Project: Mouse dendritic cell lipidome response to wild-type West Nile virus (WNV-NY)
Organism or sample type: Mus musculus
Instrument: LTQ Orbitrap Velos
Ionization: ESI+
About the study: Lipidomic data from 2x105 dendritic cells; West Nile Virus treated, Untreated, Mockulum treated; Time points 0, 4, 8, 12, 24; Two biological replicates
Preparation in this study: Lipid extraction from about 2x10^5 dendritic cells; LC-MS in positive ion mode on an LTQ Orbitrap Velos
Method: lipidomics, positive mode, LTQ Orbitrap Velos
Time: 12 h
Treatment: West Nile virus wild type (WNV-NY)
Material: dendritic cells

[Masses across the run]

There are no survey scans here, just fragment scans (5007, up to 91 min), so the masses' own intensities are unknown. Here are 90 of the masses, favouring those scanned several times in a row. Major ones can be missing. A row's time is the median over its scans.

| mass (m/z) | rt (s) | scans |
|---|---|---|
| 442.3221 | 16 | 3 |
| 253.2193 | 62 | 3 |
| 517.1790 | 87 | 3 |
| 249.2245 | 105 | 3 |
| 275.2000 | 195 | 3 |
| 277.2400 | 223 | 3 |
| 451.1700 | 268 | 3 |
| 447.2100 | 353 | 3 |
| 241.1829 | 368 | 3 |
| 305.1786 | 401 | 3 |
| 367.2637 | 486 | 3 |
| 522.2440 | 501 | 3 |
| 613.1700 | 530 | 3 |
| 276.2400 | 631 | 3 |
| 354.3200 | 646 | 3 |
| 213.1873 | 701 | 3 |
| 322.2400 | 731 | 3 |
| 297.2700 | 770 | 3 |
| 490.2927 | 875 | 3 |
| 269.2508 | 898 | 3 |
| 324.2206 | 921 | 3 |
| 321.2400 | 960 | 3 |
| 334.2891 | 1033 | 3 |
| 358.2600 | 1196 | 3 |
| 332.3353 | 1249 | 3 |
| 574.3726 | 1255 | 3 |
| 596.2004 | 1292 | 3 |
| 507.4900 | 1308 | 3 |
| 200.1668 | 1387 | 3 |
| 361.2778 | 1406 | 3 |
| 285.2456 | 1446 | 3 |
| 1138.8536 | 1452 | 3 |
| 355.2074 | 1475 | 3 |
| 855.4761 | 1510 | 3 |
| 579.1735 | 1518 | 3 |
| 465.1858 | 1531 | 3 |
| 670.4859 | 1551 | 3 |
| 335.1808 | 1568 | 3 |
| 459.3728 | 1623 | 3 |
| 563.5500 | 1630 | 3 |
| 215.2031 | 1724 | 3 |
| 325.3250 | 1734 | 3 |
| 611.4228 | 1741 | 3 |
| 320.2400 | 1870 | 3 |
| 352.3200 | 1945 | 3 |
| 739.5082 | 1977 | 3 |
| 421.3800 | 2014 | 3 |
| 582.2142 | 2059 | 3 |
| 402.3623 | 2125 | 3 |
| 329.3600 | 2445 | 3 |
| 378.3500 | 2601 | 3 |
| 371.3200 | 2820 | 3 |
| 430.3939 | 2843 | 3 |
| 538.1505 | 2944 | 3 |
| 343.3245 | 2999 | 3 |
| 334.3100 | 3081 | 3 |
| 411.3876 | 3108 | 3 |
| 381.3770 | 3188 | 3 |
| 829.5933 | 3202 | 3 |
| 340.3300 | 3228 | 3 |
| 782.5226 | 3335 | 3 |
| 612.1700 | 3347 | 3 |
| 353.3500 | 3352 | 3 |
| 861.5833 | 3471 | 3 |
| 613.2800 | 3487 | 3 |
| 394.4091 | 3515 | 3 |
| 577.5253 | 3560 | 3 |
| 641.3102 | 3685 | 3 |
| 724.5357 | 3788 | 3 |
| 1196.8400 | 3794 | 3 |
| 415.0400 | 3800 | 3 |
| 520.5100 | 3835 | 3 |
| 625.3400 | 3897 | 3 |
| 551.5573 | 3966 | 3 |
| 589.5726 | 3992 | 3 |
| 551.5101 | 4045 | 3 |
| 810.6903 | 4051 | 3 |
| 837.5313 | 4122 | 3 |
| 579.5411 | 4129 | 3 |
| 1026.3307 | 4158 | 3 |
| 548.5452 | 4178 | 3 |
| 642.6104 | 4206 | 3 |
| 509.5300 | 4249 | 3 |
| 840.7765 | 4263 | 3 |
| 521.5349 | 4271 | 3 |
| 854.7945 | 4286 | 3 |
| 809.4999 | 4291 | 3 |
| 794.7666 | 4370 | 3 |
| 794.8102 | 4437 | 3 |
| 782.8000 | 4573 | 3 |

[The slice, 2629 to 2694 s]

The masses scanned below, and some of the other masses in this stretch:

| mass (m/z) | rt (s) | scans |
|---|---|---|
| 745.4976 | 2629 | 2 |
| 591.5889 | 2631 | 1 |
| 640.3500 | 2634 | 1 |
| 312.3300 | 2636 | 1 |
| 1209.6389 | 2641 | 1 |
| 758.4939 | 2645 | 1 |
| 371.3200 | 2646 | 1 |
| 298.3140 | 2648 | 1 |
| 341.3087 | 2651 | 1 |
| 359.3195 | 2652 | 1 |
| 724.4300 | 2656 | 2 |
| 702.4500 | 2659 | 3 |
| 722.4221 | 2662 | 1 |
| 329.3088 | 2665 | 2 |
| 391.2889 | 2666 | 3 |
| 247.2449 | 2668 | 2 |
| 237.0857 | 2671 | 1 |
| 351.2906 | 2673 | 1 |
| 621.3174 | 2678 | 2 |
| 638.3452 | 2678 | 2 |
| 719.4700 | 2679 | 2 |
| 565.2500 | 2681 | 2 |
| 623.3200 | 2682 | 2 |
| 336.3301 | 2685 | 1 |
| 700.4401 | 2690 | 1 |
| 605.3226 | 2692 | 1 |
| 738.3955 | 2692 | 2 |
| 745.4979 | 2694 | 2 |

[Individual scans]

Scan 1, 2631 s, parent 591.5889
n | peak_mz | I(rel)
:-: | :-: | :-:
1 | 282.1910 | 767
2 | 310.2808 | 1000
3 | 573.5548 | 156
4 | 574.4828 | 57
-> Ranked ion formulas (unconfirmed): C38H75N2O2+, score 0.49.

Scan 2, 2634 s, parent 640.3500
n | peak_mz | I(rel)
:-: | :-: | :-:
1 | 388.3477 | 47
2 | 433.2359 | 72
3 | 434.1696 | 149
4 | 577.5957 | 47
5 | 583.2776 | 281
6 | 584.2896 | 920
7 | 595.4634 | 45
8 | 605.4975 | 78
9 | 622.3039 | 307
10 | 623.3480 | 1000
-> Mass differences fit C4H8 to 584.2896. Ranked ion formulas (unconfirmed): C39H50N3OS2+, score 0.14.

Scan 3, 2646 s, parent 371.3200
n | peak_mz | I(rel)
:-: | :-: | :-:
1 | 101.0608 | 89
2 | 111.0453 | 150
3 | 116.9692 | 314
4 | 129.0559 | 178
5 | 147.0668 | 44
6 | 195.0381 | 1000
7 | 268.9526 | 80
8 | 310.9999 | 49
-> Composition C22H43O4+; not identified further. A better scan would help confirm this. Some main peaks are unassigned, so the spectrum may be mixed.

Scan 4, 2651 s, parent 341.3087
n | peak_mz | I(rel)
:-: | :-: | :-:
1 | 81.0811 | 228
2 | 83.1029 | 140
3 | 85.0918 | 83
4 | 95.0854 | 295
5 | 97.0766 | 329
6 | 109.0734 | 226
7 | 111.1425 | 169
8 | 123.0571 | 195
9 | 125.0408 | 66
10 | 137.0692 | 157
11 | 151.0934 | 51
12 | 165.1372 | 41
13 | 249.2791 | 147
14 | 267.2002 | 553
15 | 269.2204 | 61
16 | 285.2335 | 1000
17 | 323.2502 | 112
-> Composition C21H41O3+; not identified further. A better scan would help confirm this. Some main peaks are unassigned, so the spectrum may be mixed.

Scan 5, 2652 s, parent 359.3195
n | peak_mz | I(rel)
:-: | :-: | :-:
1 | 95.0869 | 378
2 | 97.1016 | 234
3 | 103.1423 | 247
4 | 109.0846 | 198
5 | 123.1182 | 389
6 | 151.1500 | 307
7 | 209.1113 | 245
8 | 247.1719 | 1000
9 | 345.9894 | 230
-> Best ion formula, uncertain: C21H43O4+. A better scan would help confirm this.

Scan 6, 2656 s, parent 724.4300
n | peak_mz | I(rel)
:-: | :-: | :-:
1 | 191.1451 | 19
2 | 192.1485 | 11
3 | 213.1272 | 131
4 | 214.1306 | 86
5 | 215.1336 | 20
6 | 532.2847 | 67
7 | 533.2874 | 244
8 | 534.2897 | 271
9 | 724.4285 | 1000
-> No confident match or formula.

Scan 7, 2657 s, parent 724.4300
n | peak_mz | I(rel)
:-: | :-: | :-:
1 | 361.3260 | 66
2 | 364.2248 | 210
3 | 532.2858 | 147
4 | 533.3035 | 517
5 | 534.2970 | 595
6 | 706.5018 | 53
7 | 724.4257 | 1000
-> Ranked ion formulas (unconfirmed): C38H62NO12+, score 0.15.

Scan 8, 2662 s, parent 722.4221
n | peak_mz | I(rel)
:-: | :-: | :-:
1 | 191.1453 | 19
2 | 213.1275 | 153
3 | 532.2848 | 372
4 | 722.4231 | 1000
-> Ion C42H57N3NaO6+, likely [M+Na]+ of C42H57N3O6; structure open. Class: Benzene and substituted derivatives.
Fragment ions:
191.1453 C13H19O+
722.4231 C42H57N3NaO6+ precursor

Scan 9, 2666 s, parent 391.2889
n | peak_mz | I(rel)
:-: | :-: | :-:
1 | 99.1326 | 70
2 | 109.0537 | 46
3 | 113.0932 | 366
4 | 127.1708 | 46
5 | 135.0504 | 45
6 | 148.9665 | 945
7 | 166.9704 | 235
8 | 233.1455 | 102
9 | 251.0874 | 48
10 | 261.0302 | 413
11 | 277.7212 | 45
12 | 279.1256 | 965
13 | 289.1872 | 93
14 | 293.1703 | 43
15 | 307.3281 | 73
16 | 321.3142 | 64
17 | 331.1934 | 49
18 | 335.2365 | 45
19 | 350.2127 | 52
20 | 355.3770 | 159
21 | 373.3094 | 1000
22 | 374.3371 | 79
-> Best ion formula, uncertain: C24H39O4+. A better scan would help confirm this. Some main peaks are unassigned, so the spectrum may be mixed.

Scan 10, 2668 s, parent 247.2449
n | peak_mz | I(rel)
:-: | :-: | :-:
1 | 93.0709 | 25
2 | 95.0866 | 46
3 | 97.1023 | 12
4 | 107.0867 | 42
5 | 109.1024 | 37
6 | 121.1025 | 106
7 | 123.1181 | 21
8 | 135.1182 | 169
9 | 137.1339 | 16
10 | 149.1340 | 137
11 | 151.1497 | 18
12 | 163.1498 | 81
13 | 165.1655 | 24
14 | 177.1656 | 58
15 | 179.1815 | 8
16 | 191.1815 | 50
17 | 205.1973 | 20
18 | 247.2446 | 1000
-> Composition C18H31+; not identified further.
Fragment ions:
93.0709 C7H9+ loss of C11H22
95.0866 C7H11+ loss of C11H20
97.1023 C7H13+ loss of C11H18
107.0867 C8H11+ loss of C10H20
109.1024 C8H13+ loss of C10H18
121.1025 C9H13+ loss of C9H18
123.1181 C9H15+ loss of C9H16
135.1182 C10H15+ loss of C8H16
137.1339 C10H17+ loss of C8H14
149.1340 C11H17+ loss of C7H14
151.1497 C11H19+ loss of C7H12
163.1498 C12H19+ loss of C6H12
165.1655 C12H21+ loss of C6H10
177.1656 C13H21+ loss of C5H10
179.1815 C13H23+ loss of C5H8
191.1815 C14H23+ loss of C4H8
205.1973 C15H25+ loss of C3H6
247.2446 C18H31+ precursor

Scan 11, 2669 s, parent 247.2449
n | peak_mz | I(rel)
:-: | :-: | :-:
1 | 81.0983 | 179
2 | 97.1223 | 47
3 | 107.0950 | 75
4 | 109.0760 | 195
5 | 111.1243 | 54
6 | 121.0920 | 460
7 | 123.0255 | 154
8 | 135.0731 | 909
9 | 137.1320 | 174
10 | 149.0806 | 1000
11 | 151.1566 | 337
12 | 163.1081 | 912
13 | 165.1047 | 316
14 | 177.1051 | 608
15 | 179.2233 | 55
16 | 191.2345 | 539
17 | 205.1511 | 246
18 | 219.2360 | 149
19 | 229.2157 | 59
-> Composition C18H31+; not identified further. A better scan would help confirm this. Some main peaks are unassigned, so the spectrum may be mixed.

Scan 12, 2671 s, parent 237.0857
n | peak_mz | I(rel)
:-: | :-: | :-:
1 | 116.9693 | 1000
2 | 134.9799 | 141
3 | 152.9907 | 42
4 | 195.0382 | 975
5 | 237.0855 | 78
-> Probably not a sample metabolite as such: calcium adduct ion, CaC8H21O3S+.

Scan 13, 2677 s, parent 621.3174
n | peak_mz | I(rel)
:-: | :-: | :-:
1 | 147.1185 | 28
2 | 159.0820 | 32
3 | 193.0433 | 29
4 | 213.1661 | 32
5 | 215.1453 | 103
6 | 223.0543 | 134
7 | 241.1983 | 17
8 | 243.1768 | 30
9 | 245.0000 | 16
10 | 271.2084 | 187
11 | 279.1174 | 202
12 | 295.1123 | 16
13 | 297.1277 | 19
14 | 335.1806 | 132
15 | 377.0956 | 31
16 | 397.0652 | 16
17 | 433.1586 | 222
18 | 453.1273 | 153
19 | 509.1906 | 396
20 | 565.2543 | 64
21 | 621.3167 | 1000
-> Ion C33H51O7P2+, likely [M+H]+ of C33H50O7P2; structure open. Class: Benzene and substituted derivatives.
Fragment ions:
147.1185 C11H15+
159.0820 C11H11O+
213.1661 C16H21+
215.1453 C15H19O+
241.1983 C18H25+
243.1768 C17H23O+
271.2084 C19H27O+
377.0956 C15H23O7P2+
397.0652 C17H19O7P2+
433.1586 C19H31O7P2+ loss of C14H20
453.1273 C21H27O7P2+ loss of C12H24
509.1906 C25H35O7P2+ loss of C8H16
565.2543 C29H43O7P2+ loss of C4H8
621.3167 C33H51O7P2+ precursor

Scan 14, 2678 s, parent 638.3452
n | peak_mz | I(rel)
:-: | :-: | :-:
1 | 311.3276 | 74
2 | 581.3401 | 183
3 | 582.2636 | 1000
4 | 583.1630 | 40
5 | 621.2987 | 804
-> Best ion formula, uncertain: C33H54NO7P2+. This ion alone may not settle the call. Some main peaks are unassigned, so the spectrum may be mixed.

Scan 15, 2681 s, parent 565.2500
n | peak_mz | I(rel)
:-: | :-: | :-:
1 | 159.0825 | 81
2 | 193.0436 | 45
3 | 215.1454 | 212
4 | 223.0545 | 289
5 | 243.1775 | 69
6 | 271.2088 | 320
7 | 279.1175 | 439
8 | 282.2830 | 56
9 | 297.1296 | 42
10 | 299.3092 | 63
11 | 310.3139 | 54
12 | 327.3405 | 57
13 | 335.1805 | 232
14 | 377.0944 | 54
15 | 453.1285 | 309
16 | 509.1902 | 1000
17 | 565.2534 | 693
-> Best ion formula, uncertain: C29H43O7P2+.
Fragment ions:
159.0825 C11H11O+
215.1454 C15H19O+
243.1775 C17H23O+
271.2088 C19H27O+
377.0944 C15H23O7P2+ loss of C14H20
453.1285 C21H27O7P2+ loss of C8H16
509.1902 C25H35O7P2+ loss of C4H8
565.2534 C29H43O7P2+ precursor

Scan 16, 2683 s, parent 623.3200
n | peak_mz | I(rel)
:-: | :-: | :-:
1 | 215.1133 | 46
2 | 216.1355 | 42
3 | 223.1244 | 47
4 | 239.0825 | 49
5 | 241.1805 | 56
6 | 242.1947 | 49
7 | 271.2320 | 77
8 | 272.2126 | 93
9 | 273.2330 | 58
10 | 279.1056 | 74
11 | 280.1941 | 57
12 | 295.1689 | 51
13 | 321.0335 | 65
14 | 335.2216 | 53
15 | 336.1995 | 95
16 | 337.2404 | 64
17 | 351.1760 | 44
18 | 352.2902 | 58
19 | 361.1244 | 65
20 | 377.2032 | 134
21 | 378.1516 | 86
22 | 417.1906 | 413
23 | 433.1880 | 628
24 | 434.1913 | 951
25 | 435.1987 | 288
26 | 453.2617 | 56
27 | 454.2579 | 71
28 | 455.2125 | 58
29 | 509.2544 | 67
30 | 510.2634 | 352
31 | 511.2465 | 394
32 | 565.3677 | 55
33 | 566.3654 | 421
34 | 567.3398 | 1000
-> Best ion formula, uncertain: C33H51O7P2+. What was isolated is the M+2 isotope of that ion.

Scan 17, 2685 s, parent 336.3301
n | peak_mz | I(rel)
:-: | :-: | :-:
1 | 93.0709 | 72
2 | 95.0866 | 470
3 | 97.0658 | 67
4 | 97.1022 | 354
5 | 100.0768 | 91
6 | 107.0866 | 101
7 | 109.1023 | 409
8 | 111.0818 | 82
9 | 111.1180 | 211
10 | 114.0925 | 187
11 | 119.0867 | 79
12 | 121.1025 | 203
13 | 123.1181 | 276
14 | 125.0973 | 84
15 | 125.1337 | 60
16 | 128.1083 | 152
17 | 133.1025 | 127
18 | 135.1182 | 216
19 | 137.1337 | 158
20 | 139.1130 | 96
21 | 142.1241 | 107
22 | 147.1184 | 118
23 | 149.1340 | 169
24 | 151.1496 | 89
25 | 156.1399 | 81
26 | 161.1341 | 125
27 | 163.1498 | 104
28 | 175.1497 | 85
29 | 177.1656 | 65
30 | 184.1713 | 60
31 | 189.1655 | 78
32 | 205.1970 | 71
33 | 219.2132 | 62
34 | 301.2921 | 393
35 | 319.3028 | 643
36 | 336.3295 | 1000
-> Best ion formula, uncertain: C22H42NO+.
Fragment ions:
93.0709 C7H9+
95.0866 C7H11+
97.0658 C6H9O+
97.1022 C7H13+
100.0768 C5H10NO+
107.0866 C8H11+
109.1023 C8H13+
111.0818 C7H11O+
111.1180 C8H15+
114.0925 C6H12NO+
119.0867 C9H11+
121.1025 C9H13+
123.1181 C9H15+
125.0973 C8H13O+
125.1337 C9H17+
128.1083 C7H14NO+
133.1025 C10H13+
135.1182 C10H15+
137.1337 C10H17+ loss of C12H25NO
139.1130 C9H15O+ loss of C13H27N
142.1241 C8H16NO+ loss of C14H26
147.1184 C11H15+
149.1340 C11H17+ loss of C11H25NO
151.1496 C11H19+ loss of C11H23NO
156.1399 C9H18NO+ loss of C13H24
161.1341 C12H17+
163.1498 C12H19+ loss of C10H23NO
175.1497 C13H19+
177.1656 C13H21+ loss of C9H21NO
184.1713 C11H22NO+ loss of C11H20
205.1970 C15H25+ loss of C7H17NO
219.2132 C16H27+ loss of C6H15NO
301.2921 C22H37+ loss of H2O + NH3
319.3028 C22H39O+ loss of NH3
336.3295 C22H42NO+ precursor

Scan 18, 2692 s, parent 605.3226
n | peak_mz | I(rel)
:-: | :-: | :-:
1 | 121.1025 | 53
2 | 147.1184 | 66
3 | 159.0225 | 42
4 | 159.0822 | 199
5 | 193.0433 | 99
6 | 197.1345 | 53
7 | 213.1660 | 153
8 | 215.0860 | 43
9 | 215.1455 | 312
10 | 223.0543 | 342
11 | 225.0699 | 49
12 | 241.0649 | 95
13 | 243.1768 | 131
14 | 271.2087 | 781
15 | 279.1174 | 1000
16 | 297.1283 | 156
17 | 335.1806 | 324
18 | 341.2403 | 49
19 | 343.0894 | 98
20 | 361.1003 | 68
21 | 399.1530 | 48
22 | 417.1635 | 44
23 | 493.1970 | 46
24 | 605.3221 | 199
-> [M+H]+ of C33H50O6P2: Bis (2,4-di-tert-butylphenyl) pentaerythritol diphosphite, CC(C)(C)c1ccc(OP2OCC3(CO2)COP(Oc2ccc(C(C)(C)C)cc2C(C)(C)C)OC3)c(C(C)(C)C)c1, or an isomer much like it. Class: Benzene and substituted derivatives.
Possible structures for C33H50O6P2 [M+H]+ (probability):
Bis (2,4-di-tert-butylphenyl) pentaerythritol diphosphite, CC(C)(C)c1ccc(OP2OCC3(CO2)COP(Oc2ccc(C(C)(C)C)cc2C(C)(C)C)OC3)c(C(C)(C)C)c1 41%
something else 59%
Fragment ions:
121.1025 C9H13+
147.1184 C11H15+
159.0225 C6H8O3P+
159.0822 C11H11O+
213.1660 C16H21+
215.1455 C15H19O+
243.1768 C17H23O+
271.2087 C19H27O+
343.0894 C15H21O5P2+
361.1003 C15H23O6P2+
399.1530 C19H29O5P2+
417.1635 C19H31O6P2+ loss of C14H20
493.1970 C25H35O6P2+ loss of C8H16
605.3221 C33H51O6P2+ precursor

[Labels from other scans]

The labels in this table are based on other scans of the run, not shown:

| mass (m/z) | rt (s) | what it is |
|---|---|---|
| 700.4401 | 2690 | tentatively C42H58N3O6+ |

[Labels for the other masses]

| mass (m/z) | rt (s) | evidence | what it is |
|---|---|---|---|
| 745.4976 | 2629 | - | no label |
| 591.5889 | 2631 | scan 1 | no label |
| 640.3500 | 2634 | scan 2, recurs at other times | no label (perhaps background, or a peak's tail) |
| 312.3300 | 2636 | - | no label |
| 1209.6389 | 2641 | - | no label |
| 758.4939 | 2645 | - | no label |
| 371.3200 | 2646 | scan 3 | probably C22H43O4+ (the spectrum may be mixed) |
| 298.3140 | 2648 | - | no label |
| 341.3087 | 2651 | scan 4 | probably C21H41O3+ (the spectrum may be mixed) |
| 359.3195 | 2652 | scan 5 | tentatively C21H43O4+ |
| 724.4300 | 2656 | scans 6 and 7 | no label |
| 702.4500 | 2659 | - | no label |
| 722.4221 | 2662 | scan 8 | probably C42H57N3O6 [M+Na]+ |
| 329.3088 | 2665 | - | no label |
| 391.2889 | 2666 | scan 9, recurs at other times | tentatively C24H39O4+ (the spectrum may be mixed) (perhaps background, or a peak's tail) |
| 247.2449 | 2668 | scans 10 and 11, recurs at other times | C18H31+ (perhaps background, or a peak's tail) |
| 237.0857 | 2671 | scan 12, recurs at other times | probably a calcium adduct ion (perhaps background, or a peak's tail) |
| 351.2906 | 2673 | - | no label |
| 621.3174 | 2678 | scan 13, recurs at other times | probably C33H50O7P2 [M+H]+ (perhaps background, or a peak's tail) |
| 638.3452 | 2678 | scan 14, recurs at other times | tentatively C33H54NO7P2+ (the spectrum may be mixed) (perhaps background, or a peak's tail) |
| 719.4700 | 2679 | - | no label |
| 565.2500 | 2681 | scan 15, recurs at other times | tentatively C29H43O7P2+ (perhaps background, or a peak's tail) |
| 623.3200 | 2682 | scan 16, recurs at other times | perhaps an isotope peak of C33H51O7P2+ (perhaps background, or a peak's tail) |
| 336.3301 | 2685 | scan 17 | tentatively C22H42NO+ |
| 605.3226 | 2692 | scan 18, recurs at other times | Bis (2,4-di-tert-butylphenyl) pentaerythritol diphosphite or an isomer, C33H50O6P2 [M+H]+, usually a lab contaminant (perhaps background, or a peak's tail) |
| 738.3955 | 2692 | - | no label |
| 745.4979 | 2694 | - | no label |